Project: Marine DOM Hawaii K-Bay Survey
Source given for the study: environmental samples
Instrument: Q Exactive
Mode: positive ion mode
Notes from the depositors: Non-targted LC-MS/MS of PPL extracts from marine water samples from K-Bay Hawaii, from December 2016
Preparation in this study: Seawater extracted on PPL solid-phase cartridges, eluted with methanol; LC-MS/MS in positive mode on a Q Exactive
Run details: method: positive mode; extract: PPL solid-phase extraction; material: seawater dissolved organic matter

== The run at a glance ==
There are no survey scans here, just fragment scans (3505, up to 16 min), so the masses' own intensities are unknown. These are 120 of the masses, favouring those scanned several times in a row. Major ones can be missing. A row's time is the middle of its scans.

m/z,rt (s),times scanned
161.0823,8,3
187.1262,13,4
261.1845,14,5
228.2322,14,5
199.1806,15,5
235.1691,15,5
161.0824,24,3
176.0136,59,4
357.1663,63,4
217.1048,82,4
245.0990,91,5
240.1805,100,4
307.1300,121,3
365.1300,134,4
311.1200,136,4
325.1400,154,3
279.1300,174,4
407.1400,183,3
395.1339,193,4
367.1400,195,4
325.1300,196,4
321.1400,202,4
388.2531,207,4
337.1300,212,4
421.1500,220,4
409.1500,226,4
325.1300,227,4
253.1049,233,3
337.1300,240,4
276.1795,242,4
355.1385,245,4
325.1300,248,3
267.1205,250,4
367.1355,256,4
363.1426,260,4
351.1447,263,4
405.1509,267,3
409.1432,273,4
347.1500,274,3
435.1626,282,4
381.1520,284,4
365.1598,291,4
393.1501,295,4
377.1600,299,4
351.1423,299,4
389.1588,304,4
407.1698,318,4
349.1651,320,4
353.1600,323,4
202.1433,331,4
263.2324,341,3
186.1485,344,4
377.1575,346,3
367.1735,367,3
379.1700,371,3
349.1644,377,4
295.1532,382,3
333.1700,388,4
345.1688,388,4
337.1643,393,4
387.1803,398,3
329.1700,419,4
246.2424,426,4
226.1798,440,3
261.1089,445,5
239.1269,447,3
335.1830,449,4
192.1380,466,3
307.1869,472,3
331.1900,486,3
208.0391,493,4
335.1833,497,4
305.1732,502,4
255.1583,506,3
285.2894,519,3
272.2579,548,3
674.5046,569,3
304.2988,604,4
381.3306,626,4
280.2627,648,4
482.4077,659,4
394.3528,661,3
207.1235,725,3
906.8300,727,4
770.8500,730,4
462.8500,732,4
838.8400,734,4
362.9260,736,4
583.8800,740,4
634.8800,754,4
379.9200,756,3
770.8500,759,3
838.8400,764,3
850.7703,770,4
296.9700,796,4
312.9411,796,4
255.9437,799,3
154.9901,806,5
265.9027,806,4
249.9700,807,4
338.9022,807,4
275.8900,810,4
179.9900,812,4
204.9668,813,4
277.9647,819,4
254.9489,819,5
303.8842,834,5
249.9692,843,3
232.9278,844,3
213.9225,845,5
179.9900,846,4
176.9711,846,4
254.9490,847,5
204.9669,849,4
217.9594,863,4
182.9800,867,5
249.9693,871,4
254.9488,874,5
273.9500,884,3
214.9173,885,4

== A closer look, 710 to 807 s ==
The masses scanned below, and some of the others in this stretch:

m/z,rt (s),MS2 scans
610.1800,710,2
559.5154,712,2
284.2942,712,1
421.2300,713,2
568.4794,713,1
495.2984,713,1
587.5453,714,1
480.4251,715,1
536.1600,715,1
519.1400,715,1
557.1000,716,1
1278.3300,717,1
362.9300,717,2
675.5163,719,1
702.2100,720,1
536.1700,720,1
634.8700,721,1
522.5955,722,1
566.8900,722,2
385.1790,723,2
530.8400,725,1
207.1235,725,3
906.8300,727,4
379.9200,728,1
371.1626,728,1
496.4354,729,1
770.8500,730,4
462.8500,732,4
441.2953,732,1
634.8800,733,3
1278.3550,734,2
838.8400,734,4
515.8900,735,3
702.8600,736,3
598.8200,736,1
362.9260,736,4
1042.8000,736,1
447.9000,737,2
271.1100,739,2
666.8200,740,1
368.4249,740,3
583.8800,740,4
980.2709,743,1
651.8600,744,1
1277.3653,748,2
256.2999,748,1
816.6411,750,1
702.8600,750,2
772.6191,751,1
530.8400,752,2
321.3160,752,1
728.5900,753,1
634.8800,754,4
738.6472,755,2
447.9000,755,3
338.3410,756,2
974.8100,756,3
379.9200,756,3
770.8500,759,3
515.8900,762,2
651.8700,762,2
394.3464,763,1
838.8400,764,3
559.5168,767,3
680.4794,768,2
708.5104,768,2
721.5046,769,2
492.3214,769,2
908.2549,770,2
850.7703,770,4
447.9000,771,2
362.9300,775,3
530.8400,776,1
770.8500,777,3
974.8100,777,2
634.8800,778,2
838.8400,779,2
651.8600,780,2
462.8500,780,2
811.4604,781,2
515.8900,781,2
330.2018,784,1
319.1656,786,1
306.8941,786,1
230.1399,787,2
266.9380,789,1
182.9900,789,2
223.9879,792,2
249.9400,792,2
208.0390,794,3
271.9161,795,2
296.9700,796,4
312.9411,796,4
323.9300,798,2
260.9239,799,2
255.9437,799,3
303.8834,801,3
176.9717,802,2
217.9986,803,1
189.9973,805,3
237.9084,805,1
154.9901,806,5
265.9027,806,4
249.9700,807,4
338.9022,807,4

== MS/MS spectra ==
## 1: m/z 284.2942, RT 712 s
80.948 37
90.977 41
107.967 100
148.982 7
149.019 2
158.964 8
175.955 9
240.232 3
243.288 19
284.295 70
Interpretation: Tentative composition C18H38NO+.

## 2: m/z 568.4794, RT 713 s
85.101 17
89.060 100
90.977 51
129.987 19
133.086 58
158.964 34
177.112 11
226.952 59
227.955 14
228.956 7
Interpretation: Tentatively CCCCCCCCCCCCCCCCOCCOCCOCCOCCOCCOCCOCCO or a related isomer (C30H62O8, [M+NH4]+). (p = 0.52).
Fragment ions:
85.101: C6H13+

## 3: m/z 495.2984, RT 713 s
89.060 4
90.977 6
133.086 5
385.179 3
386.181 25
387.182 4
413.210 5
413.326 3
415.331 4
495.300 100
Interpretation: Composition C29H45NaO3P+; not identified further. This ion alone may not settle the call.

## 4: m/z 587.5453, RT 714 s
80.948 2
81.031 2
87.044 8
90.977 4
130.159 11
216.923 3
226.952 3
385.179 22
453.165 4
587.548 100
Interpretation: Low-mass fragments fit 130.159 C8H20N+, 87.044 C4H7O2+. No formula scored well. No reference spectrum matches.

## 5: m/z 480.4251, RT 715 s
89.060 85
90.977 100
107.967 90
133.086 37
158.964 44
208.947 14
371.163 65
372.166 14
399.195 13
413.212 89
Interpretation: Composition C26H58NO6+; not identified further. A better scan would help confirm this. Much of the strong signal is not assigned to this ion.

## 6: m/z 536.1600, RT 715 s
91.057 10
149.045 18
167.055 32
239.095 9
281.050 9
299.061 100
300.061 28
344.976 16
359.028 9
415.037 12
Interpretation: Likely siloxane background ion. (p = 0.95)

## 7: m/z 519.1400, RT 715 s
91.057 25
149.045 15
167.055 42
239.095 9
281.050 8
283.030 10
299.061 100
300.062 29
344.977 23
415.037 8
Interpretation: Likely siloxane background ion. (p = 0.95)

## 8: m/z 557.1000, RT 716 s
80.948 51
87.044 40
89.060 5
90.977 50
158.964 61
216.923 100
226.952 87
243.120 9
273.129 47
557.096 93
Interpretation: Likely inorganic or metal-containing ion. (p = 0.80)

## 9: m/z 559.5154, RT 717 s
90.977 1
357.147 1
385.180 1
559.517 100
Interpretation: Tentative composition C34H68N2NaO2+. This ion alone may not settle the call.

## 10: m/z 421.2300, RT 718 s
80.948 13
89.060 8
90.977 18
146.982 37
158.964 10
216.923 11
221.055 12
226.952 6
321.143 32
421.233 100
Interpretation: Tentatively Tri(butoxyethyl)phosphate, CCCCOCCOP(=O)(OCCOCCCC)OCCOCCCC (C18H39O7P, [M+Na]+). (p = 0.65). Likely class: Organic phosphoric acids and derivatives.
Fragment ions:
89.060: C4H9O2+
146.982: C2H5NaO4P+
221.055: C6H15NaO5P+
321.143: C12H27NaO6P+
421.233: precursor
Chance of each structure for C18H39O7P [M+Na]+:
0.65 Tri(butoxyethyl)phosphate, CCCCOCCOP(=O)(OCCOCCCC)OCCOCCCC
0.35 not listed

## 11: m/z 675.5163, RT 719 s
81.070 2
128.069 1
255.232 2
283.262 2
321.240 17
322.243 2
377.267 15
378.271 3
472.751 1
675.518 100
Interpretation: Tentative composition C39H72NaO7+. (p = 0.50).
Fragment ions:
81.070: C6H9+
255.232: C16H31O2+
283.262: C18H35O2+
321.240: C18H34NaO3+
675.518: precursor

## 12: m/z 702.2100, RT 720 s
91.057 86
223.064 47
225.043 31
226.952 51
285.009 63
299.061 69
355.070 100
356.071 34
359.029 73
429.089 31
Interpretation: Likely siloxane background ion. (p = 0.95)

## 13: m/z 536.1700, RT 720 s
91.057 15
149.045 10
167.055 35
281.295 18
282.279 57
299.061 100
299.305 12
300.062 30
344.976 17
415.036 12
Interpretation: Likely siloxane background ion. (p = 0.95)

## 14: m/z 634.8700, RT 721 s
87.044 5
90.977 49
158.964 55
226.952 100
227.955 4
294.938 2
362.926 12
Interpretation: Likely inorganic or metal-containing ion. (p = 0.80)

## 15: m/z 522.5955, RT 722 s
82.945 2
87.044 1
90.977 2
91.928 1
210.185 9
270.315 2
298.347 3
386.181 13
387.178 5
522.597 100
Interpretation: Tentative composition C36H76N+. A better scan would help confirm this.

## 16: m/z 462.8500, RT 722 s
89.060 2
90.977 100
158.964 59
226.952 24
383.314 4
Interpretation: Likely salt cluster ion: C4H8O10Cl2Na6K+. (p = 0.87)

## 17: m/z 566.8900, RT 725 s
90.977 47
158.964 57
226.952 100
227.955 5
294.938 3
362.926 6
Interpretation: Likely salt cluster ion. (p = 0.80)

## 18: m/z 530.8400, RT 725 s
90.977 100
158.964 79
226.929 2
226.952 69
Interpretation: Likely salt cluster ion: C5H9O12Cl2Na7K+. (p = 0.85)

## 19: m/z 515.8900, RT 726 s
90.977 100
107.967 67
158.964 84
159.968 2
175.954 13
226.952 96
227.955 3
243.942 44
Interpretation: Likely inorganic or metal-containing ion. (p = 0.80)

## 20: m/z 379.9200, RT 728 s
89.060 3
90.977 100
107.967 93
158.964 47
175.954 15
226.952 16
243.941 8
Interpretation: Likely inorganic or metal-containing ion. (p = 0.80)

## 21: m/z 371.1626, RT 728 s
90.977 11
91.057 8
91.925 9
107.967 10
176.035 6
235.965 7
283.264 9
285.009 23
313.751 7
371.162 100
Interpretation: Likely siloxane background ion. A better scan would help confirm this. (p = 0.93)

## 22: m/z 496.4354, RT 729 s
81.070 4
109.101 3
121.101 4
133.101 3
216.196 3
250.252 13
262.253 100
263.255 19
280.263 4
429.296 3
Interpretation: C30H58NO4+; most likely C30H57NO4 as [M+H]+. No structure assigned. (p = 0.97). Likely class: Fatty Acyls.
Fragment ions:
81.070: C6H9+
121.101: C9H13+
250.252: C17H32N+
262.253: C18H32N+
280.263: C18H34NO+

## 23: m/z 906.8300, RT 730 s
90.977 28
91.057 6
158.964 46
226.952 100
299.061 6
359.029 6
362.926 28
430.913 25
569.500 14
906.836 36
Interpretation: Likely salt cluster ion. A better scan would help confirm this. (p = 0.79)

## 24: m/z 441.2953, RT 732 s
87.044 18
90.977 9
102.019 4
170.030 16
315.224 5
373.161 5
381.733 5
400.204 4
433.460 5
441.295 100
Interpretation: Low-mass fragments fit 102.019 C3H4NO3+, 87.044 C4H7O2+. No formula scored well. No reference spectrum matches.

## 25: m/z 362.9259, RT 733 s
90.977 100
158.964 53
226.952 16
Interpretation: Likely salt cluster ion. (p = 0.94)

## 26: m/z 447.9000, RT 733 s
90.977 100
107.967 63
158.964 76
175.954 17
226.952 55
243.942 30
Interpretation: Likely inorganic or metal-containing ion. (p = 0.80)

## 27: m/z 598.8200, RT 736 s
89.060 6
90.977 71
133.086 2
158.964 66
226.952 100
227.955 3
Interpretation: Likely inorganic or metal-containing ion. (p = 0.80)

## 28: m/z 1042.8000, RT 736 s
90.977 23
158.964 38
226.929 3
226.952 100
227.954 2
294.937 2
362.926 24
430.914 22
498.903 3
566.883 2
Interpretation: Likely salt cluster ion. (p = 0.90)

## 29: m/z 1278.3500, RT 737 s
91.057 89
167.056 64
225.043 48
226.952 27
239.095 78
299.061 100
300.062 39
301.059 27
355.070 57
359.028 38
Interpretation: Likely siloxane background ion. (p = 0.95)

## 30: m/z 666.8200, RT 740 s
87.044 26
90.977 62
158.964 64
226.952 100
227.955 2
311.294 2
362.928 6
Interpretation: Likely inorganic or metal-containing ion. (p = 0.80)

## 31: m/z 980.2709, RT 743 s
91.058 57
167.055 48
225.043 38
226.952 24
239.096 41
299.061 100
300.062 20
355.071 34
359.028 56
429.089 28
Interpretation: Likely siloxane background ion. (p = 0.95)

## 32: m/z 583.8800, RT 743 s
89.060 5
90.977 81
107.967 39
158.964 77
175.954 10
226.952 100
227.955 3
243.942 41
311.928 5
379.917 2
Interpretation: Likely inorganic or metal-containing ion. (p = 0.80)

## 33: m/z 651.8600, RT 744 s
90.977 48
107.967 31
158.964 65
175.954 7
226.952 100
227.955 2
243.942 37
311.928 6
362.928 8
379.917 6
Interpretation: Likely inorganic or metal-containing ion. (p = 0.80)

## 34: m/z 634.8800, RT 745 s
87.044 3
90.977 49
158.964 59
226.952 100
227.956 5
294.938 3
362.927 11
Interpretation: Likely salt cluster ion. (p = 0.80)

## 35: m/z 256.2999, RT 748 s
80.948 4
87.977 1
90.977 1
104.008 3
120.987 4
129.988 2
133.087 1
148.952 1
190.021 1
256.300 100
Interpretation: No formula scored well. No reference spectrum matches.

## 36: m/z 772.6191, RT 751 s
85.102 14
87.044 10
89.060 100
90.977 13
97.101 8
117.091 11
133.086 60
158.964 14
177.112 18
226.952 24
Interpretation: Likely CCCCCCCCCCCCCCCCCCOCCOCCOCCOCCOCCOCCOCCOCCOCCOCCOCCO or a close isomer (C40H82O12, [M+NH4]+). (p = 0.72).
Fragment ions:
85.102: C6H13+
87.044: C4H7O2+
89.060: C4H9O2+
97.101: C7H13+
117.091: C6H13O2+
133.086: C6H13O3+
177.112: C8H17O4+

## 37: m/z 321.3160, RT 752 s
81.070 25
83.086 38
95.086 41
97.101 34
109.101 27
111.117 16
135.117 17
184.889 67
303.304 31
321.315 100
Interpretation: Composition C22H41O+; not identified further. (p = 1.00).
Fragment ions:
81.070: C6H9+
83.086: C6H11+
95.086: C7H11+
97.101: C7H13+
109.101: C8H13+
111.117: C8H15+
135.117: C10H15+
303.304: C22H39+
321.315: precursor

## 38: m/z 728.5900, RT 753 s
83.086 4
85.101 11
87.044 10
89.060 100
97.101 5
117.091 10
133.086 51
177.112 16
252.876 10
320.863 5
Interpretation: Tentatively CCCCCCCCCCCCCCCCCCOCCOCCOCCOCCOCCOCCOCCOCCOCCOCCO or a related isomer (C38H78O11, [M+NH4]+). (p = 0.51).
Fragment ions:
85.101: C6H13+
87.044: C4H7O2+
97.101: C7H13+
117.091: C6H13O2+

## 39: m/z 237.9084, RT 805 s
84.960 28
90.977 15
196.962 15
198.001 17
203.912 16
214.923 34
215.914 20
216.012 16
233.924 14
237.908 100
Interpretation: Likely inorganic or metal-containing ion. (p = 0.80)

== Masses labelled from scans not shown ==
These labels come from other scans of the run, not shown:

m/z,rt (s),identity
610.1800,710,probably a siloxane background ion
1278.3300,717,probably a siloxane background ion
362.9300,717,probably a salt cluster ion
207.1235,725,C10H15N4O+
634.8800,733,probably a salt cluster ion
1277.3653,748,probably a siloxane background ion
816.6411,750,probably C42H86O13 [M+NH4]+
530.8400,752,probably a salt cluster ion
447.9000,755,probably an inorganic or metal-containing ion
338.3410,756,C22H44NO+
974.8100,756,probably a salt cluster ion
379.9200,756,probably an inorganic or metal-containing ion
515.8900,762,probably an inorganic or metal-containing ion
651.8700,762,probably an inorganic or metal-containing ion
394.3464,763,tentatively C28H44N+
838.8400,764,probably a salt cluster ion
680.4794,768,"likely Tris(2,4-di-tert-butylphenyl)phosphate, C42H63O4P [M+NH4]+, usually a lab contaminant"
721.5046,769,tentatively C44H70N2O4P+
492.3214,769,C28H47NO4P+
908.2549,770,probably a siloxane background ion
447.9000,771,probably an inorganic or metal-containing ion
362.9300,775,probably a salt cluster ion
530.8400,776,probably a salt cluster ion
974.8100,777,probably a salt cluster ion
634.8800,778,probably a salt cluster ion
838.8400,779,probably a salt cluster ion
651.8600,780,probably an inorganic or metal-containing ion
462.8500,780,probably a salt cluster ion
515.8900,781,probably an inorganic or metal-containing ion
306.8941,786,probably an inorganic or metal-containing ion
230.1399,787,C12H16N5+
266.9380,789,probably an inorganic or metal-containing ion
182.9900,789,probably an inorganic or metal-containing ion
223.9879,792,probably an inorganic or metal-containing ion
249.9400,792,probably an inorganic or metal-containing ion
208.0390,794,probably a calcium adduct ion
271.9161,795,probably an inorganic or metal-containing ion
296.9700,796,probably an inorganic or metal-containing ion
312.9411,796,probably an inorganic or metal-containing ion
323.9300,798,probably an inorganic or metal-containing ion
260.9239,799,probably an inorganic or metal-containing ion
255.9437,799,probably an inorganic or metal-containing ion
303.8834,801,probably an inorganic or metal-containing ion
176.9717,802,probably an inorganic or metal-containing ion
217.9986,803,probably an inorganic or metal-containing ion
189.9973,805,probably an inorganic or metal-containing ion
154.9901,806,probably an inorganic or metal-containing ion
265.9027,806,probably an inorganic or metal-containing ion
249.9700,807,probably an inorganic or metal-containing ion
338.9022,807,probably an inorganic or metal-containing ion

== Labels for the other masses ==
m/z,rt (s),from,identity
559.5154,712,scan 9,tentatively C34H68N2NaO2+
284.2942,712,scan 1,tentatively C18H38NO+
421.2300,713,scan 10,"tentatively Tri(butoxyethyl)phosphate, C18H39O7P [M+Na]+, usually a lab contaminant"
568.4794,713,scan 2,"tentatively CCCCCCCCCCCCCCCCOCCOCCOCCOCCOCCOCCOCCO or an isomer, C30H62O8 [M+NH4]+, usually a lab contaminant"
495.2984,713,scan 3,probably C29H45NaO3P+
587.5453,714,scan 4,unknown
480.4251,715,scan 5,probably C26H58NO6+ (the spectrum may be mixed)
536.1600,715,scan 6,probably a siloxane background ion
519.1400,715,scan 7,probably a siloxane background ion
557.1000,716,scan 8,probably an inorganic or metal-containing ion
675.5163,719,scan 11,tentatively C39H72NaO7+
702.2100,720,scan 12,probably a siloxane background ion
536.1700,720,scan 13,probably a siloxane background ion
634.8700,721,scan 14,probably an inorganic or metal-containing ion
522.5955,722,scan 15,tentatively C36H76N+
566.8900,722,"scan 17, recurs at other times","probably a salt cluster ion (perhaps background, or a peak's tail)"
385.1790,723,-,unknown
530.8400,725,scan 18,probably a salt cluster ion
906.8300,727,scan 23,probably a salt cluster ion
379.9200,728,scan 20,probably an inorganic or metal-containing ion
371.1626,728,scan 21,probably a siloxane background ion
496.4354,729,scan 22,probably C30H57NO4 [M+H]+
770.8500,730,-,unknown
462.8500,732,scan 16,probably a salt cluster ion
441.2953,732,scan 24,unknown
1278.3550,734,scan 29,probably a siloxane background ion
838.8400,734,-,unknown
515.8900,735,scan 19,probably an inorganic or metal-containing ion
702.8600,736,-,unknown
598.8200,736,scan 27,probably an inorganic or metal-containing ion
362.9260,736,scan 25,probably a salt cluster ion
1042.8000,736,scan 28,probably a salt cluster ion
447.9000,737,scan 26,probably an inorganic or metal-containing ion
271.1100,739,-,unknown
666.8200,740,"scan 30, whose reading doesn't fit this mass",unknown
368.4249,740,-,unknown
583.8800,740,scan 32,probably an inorganic or metal-containing ion
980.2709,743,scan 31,probably a siloxane background ion
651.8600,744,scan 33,probably an inorganic or metal-containing ion
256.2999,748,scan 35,unknown
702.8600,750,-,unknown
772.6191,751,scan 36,"likely CCCCCCCCCCCCCCCCCCOCCOCCOCCOCCOCCOCCOCCOCCOCCOCCOCCO or an isomer, C40H82O12 [M+NH4]+, usually a lab contaminant"
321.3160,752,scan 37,C22H41O+
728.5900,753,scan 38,"tentatively CCCCCCCCCCCCCCCCCCOCCOCCOCCOCCOCCOCCOCCOCCOCCOCCO or an isomer, C38H78O11 [M+NH4]+, usually a lab contaminant"
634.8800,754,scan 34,probably a salt cluster ion
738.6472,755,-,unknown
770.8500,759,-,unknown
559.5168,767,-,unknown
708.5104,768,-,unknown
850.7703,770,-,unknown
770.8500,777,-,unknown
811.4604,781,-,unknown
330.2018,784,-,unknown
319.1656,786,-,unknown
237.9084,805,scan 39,probably an inorganic or metal-containing ion